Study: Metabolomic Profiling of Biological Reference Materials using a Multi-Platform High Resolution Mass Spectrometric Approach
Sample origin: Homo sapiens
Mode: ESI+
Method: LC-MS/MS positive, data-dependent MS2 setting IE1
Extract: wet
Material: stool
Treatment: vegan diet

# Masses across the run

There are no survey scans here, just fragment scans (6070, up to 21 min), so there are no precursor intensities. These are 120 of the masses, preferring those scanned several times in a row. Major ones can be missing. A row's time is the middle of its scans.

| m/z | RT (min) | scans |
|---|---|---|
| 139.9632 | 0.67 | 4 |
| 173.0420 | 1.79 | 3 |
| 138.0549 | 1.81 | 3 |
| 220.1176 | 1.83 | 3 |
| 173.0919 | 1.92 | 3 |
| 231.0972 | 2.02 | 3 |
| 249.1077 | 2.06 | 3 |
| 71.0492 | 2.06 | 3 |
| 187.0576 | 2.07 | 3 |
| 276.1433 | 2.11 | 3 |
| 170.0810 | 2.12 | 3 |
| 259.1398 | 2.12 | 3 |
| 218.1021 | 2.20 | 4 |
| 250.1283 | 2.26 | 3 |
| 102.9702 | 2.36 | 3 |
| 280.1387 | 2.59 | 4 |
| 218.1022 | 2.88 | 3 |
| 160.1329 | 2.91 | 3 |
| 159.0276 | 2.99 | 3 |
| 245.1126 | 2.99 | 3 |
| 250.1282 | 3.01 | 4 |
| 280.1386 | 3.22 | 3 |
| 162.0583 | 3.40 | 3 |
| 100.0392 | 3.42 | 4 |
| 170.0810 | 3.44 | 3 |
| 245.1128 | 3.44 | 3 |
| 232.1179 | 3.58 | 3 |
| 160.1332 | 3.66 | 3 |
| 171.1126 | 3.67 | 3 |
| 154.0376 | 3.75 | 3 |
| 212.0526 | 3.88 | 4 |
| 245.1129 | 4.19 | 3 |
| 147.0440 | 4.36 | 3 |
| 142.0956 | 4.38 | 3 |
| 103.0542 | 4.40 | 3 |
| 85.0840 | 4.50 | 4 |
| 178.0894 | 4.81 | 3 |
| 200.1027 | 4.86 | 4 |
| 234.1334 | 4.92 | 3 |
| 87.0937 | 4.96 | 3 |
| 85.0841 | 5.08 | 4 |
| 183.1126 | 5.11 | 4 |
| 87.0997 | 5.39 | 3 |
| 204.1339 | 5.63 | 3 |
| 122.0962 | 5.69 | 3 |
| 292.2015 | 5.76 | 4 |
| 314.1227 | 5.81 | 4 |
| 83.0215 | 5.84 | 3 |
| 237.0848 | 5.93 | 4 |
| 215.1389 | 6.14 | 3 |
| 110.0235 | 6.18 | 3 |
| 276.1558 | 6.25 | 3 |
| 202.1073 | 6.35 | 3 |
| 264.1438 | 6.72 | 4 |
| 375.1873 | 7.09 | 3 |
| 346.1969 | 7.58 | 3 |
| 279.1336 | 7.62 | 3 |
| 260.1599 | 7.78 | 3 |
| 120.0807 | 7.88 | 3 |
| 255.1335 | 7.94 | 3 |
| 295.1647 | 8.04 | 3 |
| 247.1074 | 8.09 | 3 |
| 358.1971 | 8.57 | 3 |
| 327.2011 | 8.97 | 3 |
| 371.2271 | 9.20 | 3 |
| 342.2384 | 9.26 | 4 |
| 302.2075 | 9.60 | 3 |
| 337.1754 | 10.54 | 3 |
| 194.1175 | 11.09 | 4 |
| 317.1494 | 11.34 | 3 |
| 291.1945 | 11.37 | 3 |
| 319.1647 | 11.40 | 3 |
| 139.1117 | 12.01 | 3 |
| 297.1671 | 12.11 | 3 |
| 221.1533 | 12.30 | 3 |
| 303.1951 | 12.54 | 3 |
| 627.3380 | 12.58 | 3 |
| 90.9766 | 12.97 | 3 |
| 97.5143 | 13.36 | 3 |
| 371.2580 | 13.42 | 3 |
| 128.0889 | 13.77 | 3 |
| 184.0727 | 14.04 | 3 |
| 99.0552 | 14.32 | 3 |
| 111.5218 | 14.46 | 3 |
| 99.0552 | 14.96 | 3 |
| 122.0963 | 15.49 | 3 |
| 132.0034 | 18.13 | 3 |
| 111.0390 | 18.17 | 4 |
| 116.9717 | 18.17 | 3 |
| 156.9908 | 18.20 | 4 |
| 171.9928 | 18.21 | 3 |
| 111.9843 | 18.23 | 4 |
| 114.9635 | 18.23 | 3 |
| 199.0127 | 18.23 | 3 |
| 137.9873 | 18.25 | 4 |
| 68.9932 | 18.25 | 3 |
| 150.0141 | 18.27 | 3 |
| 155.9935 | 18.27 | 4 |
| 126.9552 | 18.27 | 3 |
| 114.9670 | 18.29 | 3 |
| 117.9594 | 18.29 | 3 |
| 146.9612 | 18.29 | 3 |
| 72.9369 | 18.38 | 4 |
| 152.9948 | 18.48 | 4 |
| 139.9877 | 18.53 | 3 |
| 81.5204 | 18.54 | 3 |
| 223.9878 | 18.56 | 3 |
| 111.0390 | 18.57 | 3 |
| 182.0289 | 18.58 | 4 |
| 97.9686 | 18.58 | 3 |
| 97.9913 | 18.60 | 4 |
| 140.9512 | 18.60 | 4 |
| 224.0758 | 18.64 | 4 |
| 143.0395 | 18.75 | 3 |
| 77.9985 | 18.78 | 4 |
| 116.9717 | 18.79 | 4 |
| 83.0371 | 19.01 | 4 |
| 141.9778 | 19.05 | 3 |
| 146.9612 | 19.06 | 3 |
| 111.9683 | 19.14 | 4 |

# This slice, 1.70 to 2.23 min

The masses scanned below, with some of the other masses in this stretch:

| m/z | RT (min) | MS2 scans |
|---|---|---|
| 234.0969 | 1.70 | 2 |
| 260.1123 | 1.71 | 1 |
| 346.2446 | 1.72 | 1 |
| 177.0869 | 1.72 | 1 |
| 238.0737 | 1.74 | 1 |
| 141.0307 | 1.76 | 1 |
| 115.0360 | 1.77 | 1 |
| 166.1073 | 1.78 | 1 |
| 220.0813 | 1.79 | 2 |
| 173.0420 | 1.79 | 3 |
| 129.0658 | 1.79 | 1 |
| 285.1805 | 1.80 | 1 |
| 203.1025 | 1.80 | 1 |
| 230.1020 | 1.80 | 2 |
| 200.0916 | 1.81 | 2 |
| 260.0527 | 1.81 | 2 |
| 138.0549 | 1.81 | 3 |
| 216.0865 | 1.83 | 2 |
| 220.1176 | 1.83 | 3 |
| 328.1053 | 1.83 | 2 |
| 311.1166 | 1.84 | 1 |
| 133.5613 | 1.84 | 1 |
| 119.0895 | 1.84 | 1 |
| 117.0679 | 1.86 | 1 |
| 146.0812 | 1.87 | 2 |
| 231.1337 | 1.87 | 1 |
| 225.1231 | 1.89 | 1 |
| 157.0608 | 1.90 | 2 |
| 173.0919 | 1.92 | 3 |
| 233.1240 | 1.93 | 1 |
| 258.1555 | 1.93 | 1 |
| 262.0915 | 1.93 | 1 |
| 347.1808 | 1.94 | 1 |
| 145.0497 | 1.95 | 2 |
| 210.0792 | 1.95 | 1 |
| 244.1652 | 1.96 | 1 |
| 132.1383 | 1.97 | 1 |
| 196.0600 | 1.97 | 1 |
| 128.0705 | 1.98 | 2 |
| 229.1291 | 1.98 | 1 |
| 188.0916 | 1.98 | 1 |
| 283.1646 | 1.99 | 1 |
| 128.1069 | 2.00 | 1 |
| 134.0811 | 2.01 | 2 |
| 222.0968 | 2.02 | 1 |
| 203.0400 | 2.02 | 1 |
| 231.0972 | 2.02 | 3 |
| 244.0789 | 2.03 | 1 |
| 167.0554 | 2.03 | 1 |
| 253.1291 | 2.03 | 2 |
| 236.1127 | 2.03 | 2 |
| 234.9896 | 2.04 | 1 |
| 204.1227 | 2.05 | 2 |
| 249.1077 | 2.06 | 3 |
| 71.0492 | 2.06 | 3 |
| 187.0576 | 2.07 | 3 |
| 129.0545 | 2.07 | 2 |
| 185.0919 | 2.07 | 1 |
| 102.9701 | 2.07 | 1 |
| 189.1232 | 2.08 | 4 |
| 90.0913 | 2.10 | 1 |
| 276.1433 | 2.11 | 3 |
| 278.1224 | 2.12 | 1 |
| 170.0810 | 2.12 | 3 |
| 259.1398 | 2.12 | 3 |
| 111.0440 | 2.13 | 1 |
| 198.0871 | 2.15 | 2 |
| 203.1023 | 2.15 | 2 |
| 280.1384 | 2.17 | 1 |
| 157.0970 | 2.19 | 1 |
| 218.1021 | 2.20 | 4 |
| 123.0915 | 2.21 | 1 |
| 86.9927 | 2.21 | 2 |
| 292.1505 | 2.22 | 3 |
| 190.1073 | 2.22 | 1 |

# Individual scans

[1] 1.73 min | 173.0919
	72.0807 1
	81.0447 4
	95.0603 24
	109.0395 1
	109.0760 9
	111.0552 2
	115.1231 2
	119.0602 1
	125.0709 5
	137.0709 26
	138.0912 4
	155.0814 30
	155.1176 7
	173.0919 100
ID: Ion formula C7H13N2O3+; adduct and structure open.
Peak formulas, by exact mass:
- m/z 81.0447 C4H5N2+ (C3H8O3 lost)
- m/z 95.0603 C5H7N2+ (C2H6O3 lost)
- m/z 109.0760 C6H9N2+ (CH2O2 + H2O lost)
- m/z 111.0552 C5H7N2O+ (C2H6O2 lost)
- m/z 125.0709 C6H9N2O+ (CH4O2 lost)
- m/z 137.0709 C7H9N2O+ (2 H2O lost)
- m/z 155.0814 C7H11N2O2+ (H2O lost)
- m/z 173.0919 C7H13N2O3+ precursor

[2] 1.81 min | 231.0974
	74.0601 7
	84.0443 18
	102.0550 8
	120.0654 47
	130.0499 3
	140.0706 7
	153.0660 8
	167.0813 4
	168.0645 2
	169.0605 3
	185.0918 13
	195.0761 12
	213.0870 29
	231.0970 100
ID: Ion formula C9H15N2O5+; adduct and structure open. Class: Carboxylic acids and derivatives.
Peak formulas, by exact mass:
- m/z 74.0601 C3H8NO+
- m/z 84.0443 C4H6NO+
- m/z 102.0550 C4H8NO2+
- m/z 120.0654 C4H10NO3+
- m/z 130.0499 C5H8NO3+
- m/z 140.0706 C7H10NO2+ (C2H5NO3 lost)
- m/z 153.0660 C7H9N2O2+ (C2H6O3 lost)
- m/z 167.0813 C8H11N2O2+ (CH2O2 + H2O lost)
- m/z 168.0645 C8H10NO3+ (CH5NO2 lost)
- m/z 169.0605 C7H9N2O3+ (C2H6O2 lost)
- m/z 185.0918 C8H13N2O3+ (CH2O2 lost)
- m/z 195.0761 C9H11N2O3+ (2 H2O lost)
- m/z 213.0870 C9H13N2O4+ (H2O lost)
- m/z 231.0970 C9H15N2O5+ precursor

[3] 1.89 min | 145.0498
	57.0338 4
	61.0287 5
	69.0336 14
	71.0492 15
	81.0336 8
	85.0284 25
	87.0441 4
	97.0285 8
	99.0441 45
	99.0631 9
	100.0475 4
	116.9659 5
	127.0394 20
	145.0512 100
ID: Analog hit: Monomethyl glutaric acid | COC(=O)CCCC(=O)O | [M+H-H2O]+ | delta +15.9949 | +O. Ion formula C6H9O4+. Probably an extra oxygen (hydroxylated or oxidized form); the site is not known. Treat the relationship as a lead only.
Peak formulas, by exact mass:
- m/z 57.0338 C3H5O+ (C3H4O3 lost)
- m/z 61.0287 C2H5O2+ (C4H4O2 lost)
- m/z 69.0336 C4H5O+ (C2H4O3 lost)
- m/z 71.0492 C4H7O+ (C2H2O3 lost)
- m/z 81.0336 C5H5O+ (CH2O2 + H2O lost)
- m/z 85.0284 C4H5O2+ (C2H4O2 lost)
- m/z 87.0441 C4H7O2+ (C2H2O2 lost)
- m/z 97.0285 C5H5O2+ (CH4O2 lost)
- m/z 99.0441 C5H7O2+ (CH2O2 lost)
- m/z 127.0394 C6H7O3+ (H2O lost)
- m/z 145.0512 C6H9O4+ precursor

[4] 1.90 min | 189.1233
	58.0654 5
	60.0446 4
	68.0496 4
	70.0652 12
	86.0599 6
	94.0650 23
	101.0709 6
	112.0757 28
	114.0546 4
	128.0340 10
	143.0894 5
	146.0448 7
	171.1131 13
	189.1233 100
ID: C8H17N2O3+; most likely C8H16N2O3 as [M+H]+. No structure assigned.
Peak formulas, by exact mass:
- m/z 58.0654 C3H8N+
- m/z 60.0446 C2H6NO+
- m/z 68.0496 C4H6N+
- m/z 70.0652 C4H8N+
- m/z 86.0599 C4H8NO+
- m/z 94.0650 C6H8N+
- m/z 101.0709 C4H9N2O+ (C4H8O2 lost)
- m/z 112.0757 C6H10NO+ (C2H7NO2 lost)
- m/z 114.0546 C5H8NO2+ (C3H9NO lost)
- m/z 171.1131 C8H15N2O2+ (H2O lost)
- m/z 189.1233 C8H17N2O3+ precursor

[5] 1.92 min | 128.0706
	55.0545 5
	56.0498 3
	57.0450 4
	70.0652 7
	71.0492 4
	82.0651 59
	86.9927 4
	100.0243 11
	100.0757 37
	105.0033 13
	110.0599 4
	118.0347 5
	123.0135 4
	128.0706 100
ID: Ion formula C6H10NO2+; adduct and structure open.
Peak formulas, by exact mass:
- m/z 55.0545 C4H7+ (C2H3NO2 lost)
- m/z 56.0498 C3H6N+ (C3H4O2 lost)
- m/z 70.0652 C4H8N+ (C2H2O2 lost)
- m/z 71.0492 C4H7O+ (C2H3NO lost)
- m/z 82.0651 C5H8N+ (CH2O2 lost)
- m/z 100.0757 C5H10NO+ (CO lost)
- m/z 110.0599 C6H8NO+ (H2O lost)
- m/z 128.0706 C6H10NO2+ precursor

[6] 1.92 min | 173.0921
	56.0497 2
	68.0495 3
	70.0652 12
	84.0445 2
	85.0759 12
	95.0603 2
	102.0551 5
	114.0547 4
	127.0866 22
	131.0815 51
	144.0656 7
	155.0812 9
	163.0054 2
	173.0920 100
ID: C7H13N2O3+; most likely C7H12N2O3 as [M+H]+. No structure assigned.
Peak formulas, by exact mass:
- m/z 68.0495 C4H6N+
- m/z 70.0652 C4H8N+
- m/z 84.0445 C4H6NO+ (C3H7NO2 lost)
- m/z 85.0759 C4H9N2+ (C3H4O3 lost)
- m/z 95.0603 C5H7N2+ (C2H6O3 lost)
- m/z 102.0551 C4H8NO2+ (C3H5NO lost)
- m/z 114.0547 C5H8NO2+ (C2H5NO lost)
- m/z 127.0866 C6H11N2O+ (CH2O2 lost)
- m/z 131.0815 C5H11N2O2+ (C2H2O lost)
- m/z 144.0656 C6H10NO3+ (CH3N lost)
- m/z 155.0812 C7H11N2O2+ (H2O lost)
- m/z 173.0920 C7H13N2O3+ precursor

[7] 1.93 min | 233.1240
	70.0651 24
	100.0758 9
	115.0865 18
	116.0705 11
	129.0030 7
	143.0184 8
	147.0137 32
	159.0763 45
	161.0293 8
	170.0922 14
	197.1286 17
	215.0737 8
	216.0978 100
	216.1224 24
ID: Mass differences fit NH3 to 216.0978. Low-mass fragments fit 170.0922 C7H12N3O2+, 159.0763 C6H11N2O3+, 116.0705 C5H10NO2+, 115.0865 C5H11N2O+, 100.0758 C5H10NO+, 70.0651 C4H8N+. Often a marker: 70.0651 (proline immonium); isomers are possible.

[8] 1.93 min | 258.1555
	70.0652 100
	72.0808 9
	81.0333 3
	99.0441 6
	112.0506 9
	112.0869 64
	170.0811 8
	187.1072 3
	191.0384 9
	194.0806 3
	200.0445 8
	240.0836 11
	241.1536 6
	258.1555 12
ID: Low-mass fragments fit 112.0869 C5H10N3+, 112.0506 C4H6N3O+. Ranked ion formulas (unconfirmed): C10H20N5O3+ 0.23.

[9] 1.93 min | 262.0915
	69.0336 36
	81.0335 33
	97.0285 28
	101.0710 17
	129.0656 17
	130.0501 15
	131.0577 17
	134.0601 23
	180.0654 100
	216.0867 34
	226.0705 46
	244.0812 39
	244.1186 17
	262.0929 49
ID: Ion formula C10H16NO7+; adduct and structure open.
Peak formulas, by exact mass:
- m/z 69.0336 C4H5O+
- m/z 81.0335 C5H5O+
- m/z 97.0285 C5H5O2+
- m/z 130.0501 C5H8NO3+
- m/z 134.0601 C8H8NO+
- m/z 180.0654 C9H10NO3+
- m/z 216.0867 C9H14NO5+ (CH2O2 lost)
- m/z 226.0705 C10H12NO5+ (2 H2O lost)
- m/z 244.0812 C10H14NO6+ (H2O lost)
- m/z 262.0929 C10H16NO7+ precursor

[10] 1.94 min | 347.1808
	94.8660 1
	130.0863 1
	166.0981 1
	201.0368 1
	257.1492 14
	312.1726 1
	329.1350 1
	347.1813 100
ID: Low-mass fragments fit 130.0863 C6H12NO2+. Ranked ion formulas (unconfirmed): C15H27N2O7+ 0.09.

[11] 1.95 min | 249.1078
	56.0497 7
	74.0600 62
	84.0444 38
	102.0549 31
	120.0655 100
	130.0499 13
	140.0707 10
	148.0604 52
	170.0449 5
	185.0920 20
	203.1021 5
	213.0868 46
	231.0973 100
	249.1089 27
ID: Glu-Thr, C9H16N2O6, [M+H]+, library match (level 2). SMILES CC(O)C(N=C(O)C(N)CCC(=O)O)C(=O)O.
Peak formulas, by exact mass:
- m/z 56.0497 C3H6N+
- m/z 74.0600 C3H8NO+
- m/z 84.0444 C4H6NO+
- m/z 102.0549 C4H8NO2+
- m/z 120.0655 C4H10NO3+
- m/z 130.0499 C5H8NO3+
- m/z 140.0707 C7H10NO2+
- m/z 185.0920 C8H13N2O3+ (CH2O2 + H2O lost)
- m/z 213.0868 C9H13N2O4+ (2 H2O lost)
- m/z 231.0973 C9H15N2O5+ (H2O lost)
- m/z 249.1089 C9H17N2O6+ precursor

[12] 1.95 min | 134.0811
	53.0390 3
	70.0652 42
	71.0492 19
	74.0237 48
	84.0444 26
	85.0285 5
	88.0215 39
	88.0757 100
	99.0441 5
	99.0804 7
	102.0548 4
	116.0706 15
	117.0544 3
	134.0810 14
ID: C5H12NO3+; most likely C5H11NO3 as [M+H]+. No structure assigned.
Peak formulas, by exact mass:
- m/z 70.0652 C4H8N+ (CH2O2 + H2O lost)
- m/z 71.0492 C4H7O+ (CH5NO2 lost)
- m/z 74.0237 C2H4NO2+ (C3H8O lost)
- m/z 84.0444 C4H6NO+
- m/z 85.0285 C4H5O2+
- m/z 88.0757 C4H10NO+ (CH2O2 lost)
- m/z 99.0441 C5H7O2+ (H2O + NH3 lost)
- m/z 102.0548 C4H8NO2+ (CH4O lost)
- m/z 116.0706 C5H10NO2+ (H2O lost)
- m/z 134.0810 C5H12NO3+ precursor

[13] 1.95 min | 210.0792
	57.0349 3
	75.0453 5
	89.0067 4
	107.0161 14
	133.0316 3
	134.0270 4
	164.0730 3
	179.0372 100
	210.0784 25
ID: Ion formula C7H16NO4S+; adduct and structure open.
Peak formulas, by exact mass:
- m/z 107.0161 C3H7O2S+
- m/z 179.0372 C6H11O4S+ (CH5N lost)
- m/z 210.0784 C7H16NO4S+ precursor

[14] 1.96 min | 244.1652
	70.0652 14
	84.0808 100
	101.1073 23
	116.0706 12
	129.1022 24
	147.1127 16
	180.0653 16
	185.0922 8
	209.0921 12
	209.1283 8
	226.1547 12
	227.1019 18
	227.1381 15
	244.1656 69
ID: [M+H]+ of C11H21N3O3; a weak lead is Lysylproline, NCCCCC(N)C(=O)N1CCCC1C(=O)O or something close to it.
Peak formulas, by exact mass:
- m/z 70.0652 C4H8N+
- m/z 84.0808 C5H10N+
- m/z 101.1073 C5H13N2+
- m/z 116.0706 C5H10NO2+
- m/z 129.1022 C6H13N2O+
- m/z 147.1127 C6H15N2O2+ (C5H7NO lost)
- m/z 185.0922 C8H13N2O3+ (C3H9N lost)
- m/z 209.1283 C11H17N2O2+ (H2O + NH3 lost)
- m/z 226.1547 C11H20N3O2+ (H2O lost)
- m/z 227.1381 C11H19N2O3+ (NH3 lost)
- m/z 244.1656 C11H22N3O3+ precursor

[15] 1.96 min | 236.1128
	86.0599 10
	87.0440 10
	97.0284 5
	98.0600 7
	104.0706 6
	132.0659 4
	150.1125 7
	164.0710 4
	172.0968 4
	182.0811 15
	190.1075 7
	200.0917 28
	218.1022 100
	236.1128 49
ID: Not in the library, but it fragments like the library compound (CC(CO)NC(C=O)C(O)C(O)C(O)CO) offset by -2.0157 = -H2. That gives C9H17NO6 ([M+H]+). Treat the relationship as a lead only.
Peak formulas, by exact mass:
- m/z 86.0599 C4H8NO+
- m/z 97.0284 C5H5O2+
- m/z 98.0600 C5H8NO+
- m/z 164.0710 C9H10NO2+
- m/z 172.0968 C8H14NO3+ (CH2O2 + H2O lost)
- m/z 182.0811 C9H12NO3+ (3 H2O lost)
- m/z 200.0917 C9H14NO4+ (2 H2O lost)
- m/z 218.1022 C9H16NO5+ (H2O lost)
- m/z 236.1128 C9H18NO6+ precursor

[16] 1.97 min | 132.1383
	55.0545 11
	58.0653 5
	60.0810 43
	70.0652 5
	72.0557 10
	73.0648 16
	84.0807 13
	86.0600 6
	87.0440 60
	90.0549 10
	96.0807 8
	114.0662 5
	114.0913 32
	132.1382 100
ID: C7H18NO+; most likely C7H18NO as [M]+. No structure assigned.

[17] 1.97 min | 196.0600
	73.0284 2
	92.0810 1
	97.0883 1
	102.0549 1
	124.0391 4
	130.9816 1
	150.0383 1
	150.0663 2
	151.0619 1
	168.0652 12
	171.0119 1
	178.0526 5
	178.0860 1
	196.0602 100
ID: Ion formula C9H10NO4+; adduct and structure open.
Chance of each structure:
- 0.12 O=C(O)CC[n+]1cccc(C(=O)O)c1 as [M]+ (in silico)
- 0.04 CC(C(=O)O)[n+]1cccc(C(=O)O)c1 as [M]+ (in silico)
- 0.03 4-Hydroxyhippuric acid, O=C(O)CNC(=O)c1ccc(O)cc1 as [M+H]+
- 0.81 something else
Peak formulas, by exact mass:
- m/z 73.0284 C3H5O2+
- m/z 124.0391 C6H6NO2+ (C3H4O2 lost)
- m/z 168.0652 C8H10NO3+ (CO lost)
- m/z 196.0602 C9H10NO4+ precursor

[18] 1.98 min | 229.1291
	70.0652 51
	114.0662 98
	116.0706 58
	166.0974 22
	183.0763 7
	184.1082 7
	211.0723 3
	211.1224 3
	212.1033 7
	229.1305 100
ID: N(delta)-(5-Methyl-4-oxo-2-imidazolin-2-yl)ornithine, C9H16N4O3, [M+H]+, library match (level 2). SMILES N1C(=O)C(C)N=C1NCCCC(N)C(=O)O Ambiguous: Cc1[nH]c(NCCCC(N)C(=O)O)nc1O fits too.
Peak formulas, by exact mass:
- m/z 70.0652 C4H8N+
- m/z 114.0662 C4H8N3O+
- m/z 116.0706 C5H10NO2+
- m/z 166.0974 C8H12N3O+ (CH5NO2 lost)
- m/z 184.1082 C8H14N3O2+ (CH3NO lost)
- m/z 212.1033 C9H14N3O3+ (NH3 lost)
- m/z 229.1305 C9H17N4O3+ precursor

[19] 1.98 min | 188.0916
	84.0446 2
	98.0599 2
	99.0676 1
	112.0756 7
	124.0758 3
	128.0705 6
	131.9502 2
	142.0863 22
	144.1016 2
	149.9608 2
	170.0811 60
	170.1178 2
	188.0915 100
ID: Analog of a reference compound (CC(O)CN1CC(O)CC1C(=O)O); mass difference -2.0157, -H2. Likely C8H13NO4, observed as [M+H]+. Reads as two fewer hydrogens (one more ring or double bond). The link is tentative.
Peak formulas, by exact mass:
- m/z 84.0446 C4H6NO+
- m/z 124.0758 C7H10NO+ (CH2O2 + H2O lost)
- m/z 142.0863 C7H12NO2+ (CH2O2 lost)
- m/z 144.1016 C7H14NO2+ (CO2 lost)
- m/z 170.0811 C8H12NO3+ (H2O lost)
- m/z 188.0915 C8H14NO4+ precursor

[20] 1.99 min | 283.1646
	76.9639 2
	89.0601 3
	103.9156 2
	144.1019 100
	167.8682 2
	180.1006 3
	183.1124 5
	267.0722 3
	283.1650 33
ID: Ranked ion formulas (unconfirmed): C14H23N2O4+ 0.68. The first would be C14H22N2O4 as [M+H]+. Assuming C14H23N2O4+: fragment formulas: 183.1124 C9H15N2O2+, 144.1019 C7H14NO2+.

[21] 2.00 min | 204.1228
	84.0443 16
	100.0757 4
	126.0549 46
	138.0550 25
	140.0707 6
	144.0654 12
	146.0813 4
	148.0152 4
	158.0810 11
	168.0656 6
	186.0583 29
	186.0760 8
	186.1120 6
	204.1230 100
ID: Ion formula C9H18NO4+; adduct and structure open.
Peak formulas, by exact mass:
- m/z 84.0443 C4H6NO+
- m/z 100.0757 C5H10NO+
- m/z 126.0549 C6H8NO2+
- m/z 138.0550 C7H8NO2+
- m/z 140.0707 C7H10NO2+
- m/z 144.0654 C6H10NO3+ (C3H8O lost)
- m/z 146.0813 C6H12NO3+ (C3H6O lost)
- m/z 158.0810 C7H12NO3+ (C2H6O lost)
- m/z 186.1120 C9H16NO3+ (H2O lost)
- m/z 204.1230 C9H18NO4+ precursor

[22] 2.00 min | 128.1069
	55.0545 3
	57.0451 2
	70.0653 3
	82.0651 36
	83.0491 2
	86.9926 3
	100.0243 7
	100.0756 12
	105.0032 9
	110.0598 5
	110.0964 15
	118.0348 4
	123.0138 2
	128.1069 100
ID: Ion formula C7H14NO+; adduct and structure open.
Chance of each structure for C7H13NO [M+H]+:
- 0.11 3-imino-5-methylhexan-2-one, CC(=O)C(=N)CC(C)C
- 0.03 1-(pyrrolidin-1-yl)propan-2-one, CC(=O)CN1CCCC1
- 0.86 something else
Peak formulas, by exact mass:
- m/z 55.0545 C4H7+ (C3H7NO lost)
- m/z 70.0653 C4H8N+ (C3H6O lost)
- m/z 82.0651 C5H8N+ (C2H6O lost)
- m/z 83.0491 C5H7O+ (C2H7N lost)
- m/z 100.0756 C5H10NO+ (C2H4 lost)
- m/z 110.0964 C7H12N+ (H2O lost)
- m/z 128.1069 C7H14NO+ precursor

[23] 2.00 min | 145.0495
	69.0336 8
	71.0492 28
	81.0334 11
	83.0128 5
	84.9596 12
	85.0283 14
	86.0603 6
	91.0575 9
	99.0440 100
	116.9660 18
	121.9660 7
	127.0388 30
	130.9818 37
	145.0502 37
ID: Ion formula C6H9O4+; adduct and structure open.
Peak formulas, by exact mass:
- m/z 69.0336 C4H5O+ (C2H4O3 lost)
- m/z 71.0492 C4H7O+ (C2H2O3 lost)
- m/z 81.0334 C5H5O+ (CH2O2 + H2O lost)
- m/z 83.0128 C4H3O2+ (C2H6O2 lost)
- m/z 85.0283 C4H5O2+ (C2H4O2 lost)
- m/z 99.0440 C5H7O2+ (CH2O2 lost)
- m/z 127.0388 C6H7O3+ (H2O lost)
- m/z 145.0502 C6H9O4+ precursor

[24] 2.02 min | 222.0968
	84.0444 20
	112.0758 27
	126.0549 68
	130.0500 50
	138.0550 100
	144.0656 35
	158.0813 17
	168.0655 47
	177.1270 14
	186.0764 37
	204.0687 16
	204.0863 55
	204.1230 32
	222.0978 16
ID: C8H16NO6+; most likely C8H15NO6 as [M+H]+. No structure assigned.
Peak formulas, by exact mass:
- m/z 84.0444 C4H6NO+
- m/z 112.0758 C6H10NO+
- m/z 126.0549 C6H8NO2+
- m/z 130.0500 C5H8NO3+ (C3H8O3 lost)
- m/z 138.0550 C7H8NO2+
- m/z 144.0656 C6H10NO3+ (C2H6O3 lost)
- m/z 158.0813 C7H12NO3+ (CH2O2 + H2O lost)
- m/z 168.0655 C8H10NO3+ (3 H2O lost)
- m/z 186.0764 C8H12NO4+ (2 H2O lost)
- m/z 204.0863 C8H14NO5+ (H2O lost)
- m/z 222.0978 C8H16NO6+ precursor

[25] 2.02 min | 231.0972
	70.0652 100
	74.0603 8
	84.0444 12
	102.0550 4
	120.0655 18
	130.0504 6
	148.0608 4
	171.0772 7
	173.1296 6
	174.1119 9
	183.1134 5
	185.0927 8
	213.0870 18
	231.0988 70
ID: Elutes with scan 11, and together they fit one molecule, C9H16N2O6, as [M+H]+ there and [M+H-H2O]+ here. The ion is then C9H15N2O5+.
Peak formulas, by exact mass:
- m/z 70.0652 C4H8N+
- m/z 74.0603 C3H8NO+
- m/z 84.0444 C4H6NO+
- m/z 102.0550 C4H8NO2+
- m/z 120.0655 C4H10NO3+
- m/z 130.0504 C5H8NO3+
- m/z 148.0608 C5H10NO4+ (C4H5NO lost)
- m/z 171.0772 C7H11N2O3+ (C2H4O2 lost)
- m/z 185.0927 C8H13N2O3+ (CH2O2 lost)
- m/z 213.0870 C9H13N2O4+ (H2O lost)
- m/z 231.0988 C9H15N2O5+ precursor

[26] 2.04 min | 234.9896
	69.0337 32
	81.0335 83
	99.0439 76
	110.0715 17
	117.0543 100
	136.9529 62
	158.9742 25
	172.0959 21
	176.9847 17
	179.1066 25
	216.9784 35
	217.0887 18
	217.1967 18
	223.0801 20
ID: Mass differences fit H2O to 216.9784. Low-mass fragments fit 99.0439 C5H7O2+, 81.0335 C5H5O+, 69.0337 C4H5O+.

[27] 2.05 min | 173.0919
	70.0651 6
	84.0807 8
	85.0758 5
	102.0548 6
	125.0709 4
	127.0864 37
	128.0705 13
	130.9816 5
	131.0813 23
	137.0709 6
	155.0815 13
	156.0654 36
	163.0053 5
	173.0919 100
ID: Ion formula C7H13N2O3+; adduct and structure open.
Peak formulas, by exact mass:
- m/z 70.0651 C4H8N+
- m/z 84.0807 C5H10N+ (C2H3NO3 lost)
- m/z 85.0758 C4H9N2+ (C3H4O3 lost)
- m/z 102.0548 C4H8NO2+ (C3H5NO lost)
- m/z 125.0709 C6H9N2O+ (CH4O2 lost)
- m/z 127.0864 C6H11N2O+ (CH2O2 lost)
- m/z 128.0705 C6H10NO2+ (CH3NO lost)
- m/z 131.0813 C5H11N2O2+ (C2H2O lost)
- m/z 137.0709 C7H9N2O+ (2 H2O lost)
- m/z 155.0815 C7H11N2O2+ (H2O lost)
- m/z 156.0654 C7H10NO3+ (NH3 lost)
- m/z 173.0919 C7H13N2O3+ precursor

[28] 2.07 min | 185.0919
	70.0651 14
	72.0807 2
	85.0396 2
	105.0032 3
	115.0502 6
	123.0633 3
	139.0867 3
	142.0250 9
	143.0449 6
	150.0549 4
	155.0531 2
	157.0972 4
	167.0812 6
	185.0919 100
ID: Ion formula C8H13N2O3+; adduct and structure open.
Peak formulas, by exact mass:
- m/z 70.0651 C4H8N+
- m/z 72.0807 C4H10N+
- m/z 85.0396 C3H5N2O+
- m/z 115.0502 C4H7N2O2+ (C4H6O lost)
- m/z 139.0867 C7H11N2O+ (CH2O2 lost)
- m/z 143.0449 C5H7N2O3+ (C3H6 lost)
- m/z 150.0549 C8H8NO2+ (H2O + NH3 lost)
- m/z 157.0972 C7H13N2O2+ (CO lost)
- m/z 167.0812 C8H11N2O2+ (H2O lost)
- m/z 185.0919 C8H13N2O3+ precursor

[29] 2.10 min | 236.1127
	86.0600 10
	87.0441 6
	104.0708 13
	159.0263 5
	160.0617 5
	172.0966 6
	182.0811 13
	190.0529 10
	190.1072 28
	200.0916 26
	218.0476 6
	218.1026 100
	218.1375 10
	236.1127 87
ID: C9H18NO6+; most likely C9H17NO6 as [M+H]+. No structure assigned.
Peak formulas, by exact mass:
- m/z 86.0600 C4H8NO+
- m/z 87.0441 C4H7O2+
- m/z 104.0708 C4H10NO2+
- m/z 172.0966 C8H14NO3+ (CH2O2 + H2O lost)
- m/z 182.0811 C9H12NO3+ (3 H2O lost)
- m/z 190.1072 C8H16NO4+ (CH2O2 lost)
- m/z 200.0916 C9H14NO4+ (2 H2O lost)
- m/z 218.1026 C9H16NO5+ (H2O lost)
- m/z 236.1127 C9H18NO6+ precursor

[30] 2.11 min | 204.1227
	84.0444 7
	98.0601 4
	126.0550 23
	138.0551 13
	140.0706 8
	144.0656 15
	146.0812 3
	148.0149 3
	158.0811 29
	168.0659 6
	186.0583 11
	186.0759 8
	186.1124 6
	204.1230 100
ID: Ion formula C9H18NO4+; adduct and structure open.
Peak formulas, by exact mass:
- m/z 84.0444 C4H6NO+
- m/z 98.0601 C5H8NO+
- m/z 126.0550 C6H8NO2+
- m/z 138.0551 C7H8NO2+
- m/z 140.0706 C7H10NO2+
- m/z 144.0656 C6H10NO3+ (C3H8O lost)
- m/z 146.0812 C6H12NO3+ (C3H6O lost)
- m/z 158.0811 C7H12NO3+ (C2H6O lost)
- m/z 186.1124 C9H16NO3+ (H2O lost)
- m/z 204.1230 C9H18NO4+ precursor

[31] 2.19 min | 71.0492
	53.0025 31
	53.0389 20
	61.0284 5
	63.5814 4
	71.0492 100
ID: Best ion formula, uncertain: C4H7O+.

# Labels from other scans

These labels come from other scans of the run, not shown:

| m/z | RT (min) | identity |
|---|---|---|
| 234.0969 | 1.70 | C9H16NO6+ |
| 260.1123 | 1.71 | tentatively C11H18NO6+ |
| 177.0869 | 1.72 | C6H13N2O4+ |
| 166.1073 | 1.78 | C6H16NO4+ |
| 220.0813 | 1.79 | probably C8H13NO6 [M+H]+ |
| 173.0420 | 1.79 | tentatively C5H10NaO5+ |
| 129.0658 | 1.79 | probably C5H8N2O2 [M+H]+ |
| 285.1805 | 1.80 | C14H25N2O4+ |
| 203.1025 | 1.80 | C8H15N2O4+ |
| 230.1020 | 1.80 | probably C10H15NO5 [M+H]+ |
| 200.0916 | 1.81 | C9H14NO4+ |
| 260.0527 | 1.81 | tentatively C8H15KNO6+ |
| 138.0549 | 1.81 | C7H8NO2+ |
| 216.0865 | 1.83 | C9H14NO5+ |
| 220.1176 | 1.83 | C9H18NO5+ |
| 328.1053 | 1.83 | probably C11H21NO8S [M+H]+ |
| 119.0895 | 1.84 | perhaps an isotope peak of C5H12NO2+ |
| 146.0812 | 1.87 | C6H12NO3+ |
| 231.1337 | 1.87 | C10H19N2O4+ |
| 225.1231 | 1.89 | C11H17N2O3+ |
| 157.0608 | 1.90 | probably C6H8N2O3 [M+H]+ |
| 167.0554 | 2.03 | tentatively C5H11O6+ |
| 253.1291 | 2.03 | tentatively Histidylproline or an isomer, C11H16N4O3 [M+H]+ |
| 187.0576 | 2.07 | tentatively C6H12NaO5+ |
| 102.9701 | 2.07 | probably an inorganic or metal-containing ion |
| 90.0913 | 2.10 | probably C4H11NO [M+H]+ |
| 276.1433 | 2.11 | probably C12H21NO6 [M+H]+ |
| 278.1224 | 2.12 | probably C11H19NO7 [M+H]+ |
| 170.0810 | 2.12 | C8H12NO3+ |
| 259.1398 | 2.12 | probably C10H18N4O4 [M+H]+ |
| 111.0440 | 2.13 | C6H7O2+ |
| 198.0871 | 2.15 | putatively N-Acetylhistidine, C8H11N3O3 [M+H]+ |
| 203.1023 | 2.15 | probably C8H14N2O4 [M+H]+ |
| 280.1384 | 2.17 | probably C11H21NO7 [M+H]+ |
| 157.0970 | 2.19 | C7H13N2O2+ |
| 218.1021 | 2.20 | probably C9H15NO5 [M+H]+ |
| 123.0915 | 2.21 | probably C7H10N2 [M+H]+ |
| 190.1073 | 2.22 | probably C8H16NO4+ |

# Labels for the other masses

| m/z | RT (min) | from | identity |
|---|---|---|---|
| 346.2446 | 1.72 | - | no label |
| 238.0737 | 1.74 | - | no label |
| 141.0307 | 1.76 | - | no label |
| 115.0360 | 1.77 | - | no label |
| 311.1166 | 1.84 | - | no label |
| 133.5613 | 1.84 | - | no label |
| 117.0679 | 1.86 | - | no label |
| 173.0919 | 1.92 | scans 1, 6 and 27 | probably C7H12N2O3 [M+H]+ |
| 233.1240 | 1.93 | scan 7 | no label |
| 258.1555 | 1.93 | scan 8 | no label |
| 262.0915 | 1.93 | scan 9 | C10H16NO7+ |
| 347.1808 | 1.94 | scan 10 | no label |
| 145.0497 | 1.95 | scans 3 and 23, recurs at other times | C6H9O4+ (perhaps background, or a peak's tail) |
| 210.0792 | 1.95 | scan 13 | C7H16NO4S+ |
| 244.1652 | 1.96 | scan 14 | tentatively Lysylproline or an isomer, C11H21N3O3 [M+H]+ |
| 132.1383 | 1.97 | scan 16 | probably C7H18NO [M]+ |
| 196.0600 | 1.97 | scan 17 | C9H10NO4+ |
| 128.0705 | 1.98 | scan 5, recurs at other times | C6H10NO2+ (perhaps background, or a peak's tail) |
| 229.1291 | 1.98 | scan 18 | putatively N(delta)-(5-Methyl-4-oxo-2-imidazolin-2-yl)ornithine or an isomer, C9H16N4O3 [M+H]+ |
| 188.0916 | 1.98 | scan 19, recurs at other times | probably C8H13NO4 [M+H]+ (perhaps background, or a peak's tail) |
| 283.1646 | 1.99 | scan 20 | no label |
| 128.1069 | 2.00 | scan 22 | C7H14NO+ |
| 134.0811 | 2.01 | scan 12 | probably C5H11NO3 [M+H]+ |
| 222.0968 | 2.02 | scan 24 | probably C8H15NO6 [M+H]+ |
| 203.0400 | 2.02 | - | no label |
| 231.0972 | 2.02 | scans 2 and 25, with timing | probably [M+H-H2O]+ of the molecule that gives 249.1077 (putatively Glu-Thr) |
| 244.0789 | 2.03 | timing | probably [M+Na]+ of the molecule that gives 222.0968 (C8H15NO6) |
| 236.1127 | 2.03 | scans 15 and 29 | probably C9H17NO6 [M+H]+ |
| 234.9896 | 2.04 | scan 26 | no label |
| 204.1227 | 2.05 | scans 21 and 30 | C9H18NO4+ |
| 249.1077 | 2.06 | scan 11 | putatively Glu-Thr, C9H16N2O6 [M+H]+ |
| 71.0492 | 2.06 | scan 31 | tentatively C4H7O+ |
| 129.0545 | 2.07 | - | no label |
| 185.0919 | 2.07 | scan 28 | C8H13N2O3+ |
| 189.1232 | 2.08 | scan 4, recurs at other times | probably C8H16N2O3 [M+H]+ (perhaps background, or a peak's tail) |
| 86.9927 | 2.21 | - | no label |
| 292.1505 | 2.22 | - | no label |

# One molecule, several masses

- At 2.02 min, 2 masses probably come from one molecule, C8H15NO6: 222.0968 [M+H]+ and 244.0789 [M+Na]+.
- At 2.06 min, 2 masses probably come from one molecule, putatively Glu-Thr (C9H16N2O6): 249.1077 [M+H]+ and 231.0972 [M+H-H2O]+.